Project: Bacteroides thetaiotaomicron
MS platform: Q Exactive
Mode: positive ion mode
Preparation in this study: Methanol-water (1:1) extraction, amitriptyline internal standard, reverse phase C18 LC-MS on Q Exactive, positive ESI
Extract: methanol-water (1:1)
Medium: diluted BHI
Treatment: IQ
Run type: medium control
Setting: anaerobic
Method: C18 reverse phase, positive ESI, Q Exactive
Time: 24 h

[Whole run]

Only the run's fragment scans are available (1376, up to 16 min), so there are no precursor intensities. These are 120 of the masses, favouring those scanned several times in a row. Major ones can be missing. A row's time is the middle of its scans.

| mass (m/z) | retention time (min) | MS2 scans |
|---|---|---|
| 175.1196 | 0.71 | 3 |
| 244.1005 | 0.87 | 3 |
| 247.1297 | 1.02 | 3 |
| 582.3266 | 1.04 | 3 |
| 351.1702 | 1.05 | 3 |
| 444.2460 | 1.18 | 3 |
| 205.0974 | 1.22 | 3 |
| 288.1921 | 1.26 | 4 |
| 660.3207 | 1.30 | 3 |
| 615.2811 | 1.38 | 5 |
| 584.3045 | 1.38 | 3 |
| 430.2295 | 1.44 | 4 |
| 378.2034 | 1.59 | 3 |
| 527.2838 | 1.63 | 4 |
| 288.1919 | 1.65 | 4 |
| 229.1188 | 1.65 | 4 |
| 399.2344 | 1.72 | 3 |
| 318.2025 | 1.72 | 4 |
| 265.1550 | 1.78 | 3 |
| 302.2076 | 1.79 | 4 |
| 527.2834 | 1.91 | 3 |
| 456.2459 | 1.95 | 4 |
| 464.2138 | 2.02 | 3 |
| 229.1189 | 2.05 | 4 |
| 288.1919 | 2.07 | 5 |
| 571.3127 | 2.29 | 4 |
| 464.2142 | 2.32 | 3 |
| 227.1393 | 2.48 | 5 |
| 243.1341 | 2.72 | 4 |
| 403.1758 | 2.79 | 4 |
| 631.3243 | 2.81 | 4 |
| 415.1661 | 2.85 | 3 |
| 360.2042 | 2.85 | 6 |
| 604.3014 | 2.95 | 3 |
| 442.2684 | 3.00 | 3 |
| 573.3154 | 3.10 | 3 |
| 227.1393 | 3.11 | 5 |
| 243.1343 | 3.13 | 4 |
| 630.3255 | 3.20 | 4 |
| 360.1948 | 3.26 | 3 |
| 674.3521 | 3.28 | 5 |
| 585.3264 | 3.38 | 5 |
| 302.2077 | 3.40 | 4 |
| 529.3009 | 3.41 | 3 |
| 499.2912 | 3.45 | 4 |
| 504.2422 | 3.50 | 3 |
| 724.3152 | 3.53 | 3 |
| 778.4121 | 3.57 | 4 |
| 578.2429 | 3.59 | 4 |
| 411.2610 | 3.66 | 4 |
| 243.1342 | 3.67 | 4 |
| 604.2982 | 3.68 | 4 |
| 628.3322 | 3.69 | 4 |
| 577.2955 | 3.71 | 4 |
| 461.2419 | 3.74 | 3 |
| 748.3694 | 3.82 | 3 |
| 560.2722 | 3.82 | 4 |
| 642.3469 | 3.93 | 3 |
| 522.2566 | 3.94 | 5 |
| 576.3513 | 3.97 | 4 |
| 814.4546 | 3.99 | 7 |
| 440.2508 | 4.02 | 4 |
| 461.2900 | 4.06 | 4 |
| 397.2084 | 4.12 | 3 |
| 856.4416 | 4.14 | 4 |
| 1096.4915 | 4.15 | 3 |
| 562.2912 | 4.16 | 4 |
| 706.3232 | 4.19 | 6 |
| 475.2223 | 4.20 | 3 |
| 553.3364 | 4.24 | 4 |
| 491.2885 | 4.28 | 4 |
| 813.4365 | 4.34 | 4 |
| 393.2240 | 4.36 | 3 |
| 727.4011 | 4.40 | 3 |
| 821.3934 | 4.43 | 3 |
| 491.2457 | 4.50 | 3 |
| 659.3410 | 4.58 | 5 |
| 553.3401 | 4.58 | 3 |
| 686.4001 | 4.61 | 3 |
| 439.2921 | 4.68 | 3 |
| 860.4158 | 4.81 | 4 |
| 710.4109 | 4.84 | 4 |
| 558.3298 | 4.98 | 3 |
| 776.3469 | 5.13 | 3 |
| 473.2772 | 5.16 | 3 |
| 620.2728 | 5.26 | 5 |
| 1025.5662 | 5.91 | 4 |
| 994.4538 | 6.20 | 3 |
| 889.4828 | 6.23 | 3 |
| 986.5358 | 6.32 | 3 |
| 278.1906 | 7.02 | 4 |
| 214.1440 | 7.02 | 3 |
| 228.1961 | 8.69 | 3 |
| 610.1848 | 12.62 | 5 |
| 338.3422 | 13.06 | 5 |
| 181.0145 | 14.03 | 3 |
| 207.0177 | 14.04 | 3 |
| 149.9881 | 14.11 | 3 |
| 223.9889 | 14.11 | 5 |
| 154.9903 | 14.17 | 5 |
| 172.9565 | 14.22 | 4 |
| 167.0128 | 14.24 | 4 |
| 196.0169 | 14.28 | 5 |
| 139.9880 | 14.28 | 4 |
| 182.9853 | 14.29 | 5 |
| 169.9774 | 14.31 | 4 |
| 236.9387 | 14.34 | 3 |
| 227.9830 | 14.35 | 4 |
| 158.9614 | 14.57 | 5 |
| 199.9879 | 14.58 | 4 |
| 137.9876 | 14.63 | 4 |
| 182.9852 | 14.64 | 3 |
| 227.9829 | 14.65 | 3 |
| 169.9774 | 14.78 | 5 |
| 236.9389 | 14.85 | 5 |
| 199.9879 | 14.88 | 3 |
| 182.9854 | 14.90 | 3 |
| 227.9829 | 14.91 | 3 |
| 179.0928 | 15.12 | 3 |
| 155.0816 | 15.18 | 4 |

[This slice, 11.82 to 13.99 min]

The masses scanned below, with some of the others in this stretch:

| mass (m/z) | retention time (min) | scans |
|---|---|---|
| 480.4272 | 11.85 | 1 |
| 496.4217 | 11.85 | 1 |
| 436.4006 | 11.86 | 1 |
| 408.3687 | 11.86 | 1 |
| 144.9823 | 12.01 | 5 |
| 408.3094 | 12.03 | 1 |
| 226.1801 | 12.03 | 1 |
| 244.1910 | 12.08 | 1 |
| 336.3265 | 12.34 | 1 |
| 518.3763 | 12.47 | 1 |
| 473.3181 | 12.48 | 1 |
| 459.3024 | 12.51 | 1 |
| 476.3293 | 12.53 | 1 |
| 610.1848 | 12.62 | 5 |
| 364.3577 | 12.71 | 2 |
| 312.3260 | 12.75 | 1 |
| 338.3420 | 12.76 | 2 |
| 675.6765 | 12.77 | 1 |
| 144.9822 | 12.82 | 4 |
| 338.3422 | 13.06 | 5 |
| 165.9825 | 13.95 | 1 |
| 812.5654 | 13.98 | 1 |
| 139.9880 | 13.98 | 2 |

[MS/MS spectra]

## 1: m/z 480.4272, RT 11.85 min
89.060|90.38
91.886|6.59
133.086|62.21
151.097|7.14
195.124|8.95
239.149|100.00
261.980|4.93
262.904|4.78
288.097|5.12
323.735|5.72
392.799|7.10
[M+NH4]+ of C26H54O6; a weak lead is 2-[2-[2-[2-(2-hexadecoxyethoxy)ethoxy]ethoxy]ethoxy]ethanol, CCCCCCCCCCCCCCCCOCCOCCOCCOCCOCCO or something close to it. Class: Organooxygen compounds.
Annotated peaks: m/z 151.097 C6H15O4+; m/z 239.149 C10H23O6+

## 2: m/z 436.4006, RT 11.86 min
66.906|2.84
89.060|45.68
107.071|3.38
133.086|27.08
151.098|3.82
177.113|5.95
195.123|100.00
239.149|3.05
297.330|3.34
[M+NH4]+ of C24H50O5; a weak lead is 2-[2-[2-(2-hexadecoxyethoxy)ethoxy]ethoxy]ethanol, CCCCCCCCCCCCCCCCOCCOCCOCCOCCO or something close to it.
Annotated peaks: m/z 195.123 C8H19O5+

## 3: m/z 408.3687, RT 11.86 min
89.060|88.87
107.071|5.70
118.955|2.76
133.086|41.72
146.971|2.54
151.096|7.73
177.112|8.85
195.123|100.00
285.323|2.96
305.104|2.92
[M+NH4]+ of C22H46O5; a weak lead is 2-[2-[2-(2-tetradecoxyethoxy)ethoxy]ethoxy]ethanol, CCCCCCCCCCCCCCOCCOCCOCCOCCO or something close to it.
Annotated peaks: m/z 107.071 C4H11O3+; m/z 151.096 C6H15O4+; m/z 195.123 C8H19O5+

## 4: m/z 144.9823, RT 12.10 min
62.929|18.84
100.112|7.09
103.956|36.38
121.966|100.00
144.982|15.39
Reads as inorganic or metal-containing ion.

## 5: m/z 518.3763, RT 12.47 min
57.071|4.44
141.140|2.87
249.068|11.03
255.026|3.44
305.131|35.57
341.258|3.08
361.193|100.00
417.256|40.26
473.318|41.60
Losses from the precursor: C2H7N to 473.318. Ranked ion formulas (unconfirmed): C31H53NO3P+, score 0.22. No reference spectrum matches.

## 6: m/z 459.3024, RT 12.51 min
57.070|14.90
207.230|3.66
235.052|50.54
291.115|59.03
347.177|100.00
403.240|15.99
C28H44O3P+; most likely C28H43O3P as [M+H]+. No structure assigned.
Annotated peaks: m/z 57.070 C4H9+; m/z 235.052 C12H12O3P+; m/z 291.115 C16H20O3P+; m/z 347.177 C20H28O3P+; m/z 403.240 C24H36O3P+
Possible structures for C28H43O3P [M+H]+ (probability): bis(2,4-ditert-butylphenyl) hydrogen phosphite, CC(C)(C)c1ccc(OP(O)Oc2ccc(C(C)(C)C)cc2C(C)(C)C)c(C(C)(C)C)c1 (49%); bis(3,5-ditert-butylphenyl) hydrogen phosphite, CC(C)(C)c1cc(OP(O)Oc2cc(C(C)(C)C)cc(C(C)(C)C)c2)cc(C(C)(C)C)c1 (3%); bis(3,4-ditert-butylphenyl) hydrogen phosphite, CC(C)(C)c1ccc(OP(O)Oc2ccc(C(C)(C)C)c(C(C)(C)C)c2)cc1C(C)(C)C (3%); none of these (45%)

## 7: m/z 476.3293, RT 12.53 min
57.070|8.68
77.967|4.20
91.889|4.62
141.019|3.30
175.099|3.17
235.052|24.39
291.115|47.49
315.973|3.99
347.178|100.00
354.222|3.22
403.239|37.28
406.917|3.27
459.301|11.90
Elutes with scan 6, and together they fit one molecule, C28H43O3P, as [M+H]+ there and [M+NH4]+ here. [M+NH4]+ of C28H43O3P; best candidate, uncertain: bis(2,4-ditert-butylphenyl) hydrogen phosphite, CC(C)(C)c1ccc(OP(O)Oc2ccc(C(C)(C)C)cc2C(C)(C)C)c(C(C)(C)C)c1. Class: Benzene and substituted derivatives.
Annotated peaks: m/z 57.070 C4H9+; m/z 235.052 C12H12O3P+; m/z 291.115 C16H20O3P+; m/z 347.178 C20H28O3P+; m/z 403.239 C24H36O3P+; m/z 459.301 C28H44O3P+
Possible structures for C28H43O3P [M+NH4]+ (probability): bis(2,4-ditert-butylphenyl) hydrogen phosphite, CC(C)(C)c1ccc(OP(O)Oc2ccc(C(C)(C)C)cc2C(C)(C)C)c(C(C)(C)C)c1 (56%); none of these (44%)

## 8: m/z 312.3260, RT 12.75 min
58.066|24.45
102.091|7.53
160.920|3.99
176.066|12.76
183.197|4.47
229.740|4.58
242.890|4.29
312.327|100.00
Best ion formula, uncertain: C20H42NO+.
Annotated peaks: m/z 58.066 C3H8N+; m/z 102.091 C5H12NO+; m/z 312.327 C20H42NO+ (precursor)
Possible structures for C20H41NO [M+H]+ (probability): 1-(dimethylamino)octadecan-3-one, CCCCCCCCCCCCCCCC(=O)CCN(C)C (9%); 4-hexadecylmorpholine, CCCCCCCCCCCCCCCCN1CCOCC1 (4%); none of these (87%)

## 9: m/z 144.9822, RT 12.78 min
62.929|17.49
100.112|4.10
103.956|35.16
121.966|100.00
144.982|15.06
Reads as inorganic or metal-containing ion.

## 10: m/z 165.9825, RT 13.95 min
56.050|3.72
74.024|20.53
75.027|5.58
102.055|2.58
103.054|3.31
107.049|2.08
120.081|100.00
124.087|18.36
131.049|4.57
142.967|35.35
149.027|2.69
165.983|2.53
Reads as iron adduct ion (FeC5H6N2O+). This scan alone may not settle the call.

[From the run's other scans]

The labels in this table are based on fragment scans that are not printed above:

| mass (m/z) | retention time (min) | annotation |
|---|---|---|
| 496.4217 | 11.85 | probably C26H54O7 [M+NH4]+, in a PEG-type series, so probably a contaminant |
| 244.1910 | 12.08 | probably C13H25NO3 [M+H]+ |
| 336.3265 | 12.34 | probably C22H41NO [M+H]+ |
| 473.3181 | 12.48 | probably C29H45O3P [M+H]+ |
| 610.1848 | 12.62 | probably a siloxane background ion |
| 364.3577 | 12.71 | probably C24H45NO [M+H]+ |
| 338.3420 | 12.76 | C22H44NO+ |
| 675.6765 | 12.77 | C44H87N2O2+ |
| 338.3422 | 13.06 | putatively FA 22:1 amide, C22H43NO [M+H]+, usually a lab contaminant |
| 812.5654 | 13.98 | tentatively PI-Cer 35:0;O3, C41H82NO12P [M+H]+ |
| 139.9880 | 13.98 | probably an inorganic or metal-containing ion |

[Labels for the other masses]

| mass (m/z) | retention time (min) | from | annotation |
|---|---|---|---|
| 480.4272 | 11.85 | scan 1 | tentatively 2-[2-[2-[2-(2-hexadecoxyethoxy)ethoxy]ethoxy]ethoxy]ethanol or an isomer, C26H54O6 [M+NH4]+, usually a lab contaminant |
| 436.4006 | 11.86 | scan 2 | tentatively 2-[2-[2-(2-hexadecoxyethoxy)ethoxy]ethoxy]ethanol or an isomer, C24H50O5 [M+NH4]+, usually a lab contaminant |
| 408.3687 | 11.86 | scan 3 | tentatively 2-[2-[2-(2-tetradecoxyethoxy)ethoxy]ethoxy]ethanol or an isomer, C22H46O5 [M+NH4]+, usually a lab contaminant |
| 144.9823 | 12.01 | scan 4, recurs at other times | probably an inorganic or metal-containing ion (perhaps background, or a peak's tail) |
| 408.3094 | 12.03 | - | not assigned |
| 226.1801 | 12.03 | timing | probably [M+H-H2O]+ of the molecule that gives 244.1910 (C13H25NO3) |
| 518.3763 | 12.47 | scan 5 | not assigned |
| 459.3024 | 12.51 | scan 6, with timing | probably [M+H]+ of the molecule that gives 476.3293 (C28H43O3P), usually a lab contaminant |
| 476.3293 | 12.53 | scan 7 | tentatively bis(2,4-ditert-butylphenyl) hydrogen phosphite, C28H43O3P [M+NH4]+, usually a lab contaminant |
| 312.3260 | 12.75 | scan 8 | tentatively C20H42NO+ |
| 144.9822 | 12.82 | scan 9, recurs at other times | probably an inorganic or metal-containing ion (perhaps background, or a peak's tail) |
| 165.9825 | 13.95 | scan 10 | probably an iron adduct ion |

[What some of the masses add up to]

- At 12.08 min, 2 masses probably come from one molecule, C13H25NO3: 244.1910 [M+H]+ and 226.1801 [M+H-H2O]+.
- At 12.53 min, 2 masses probably come from one molecule, tentatively bis(2,4-ditert-butylphenyl) hydrogen phosphite (C28H43O3P), usually a lab contaminant: 476.3293 [M+NH4]+ and 459.3024 [M+H]+.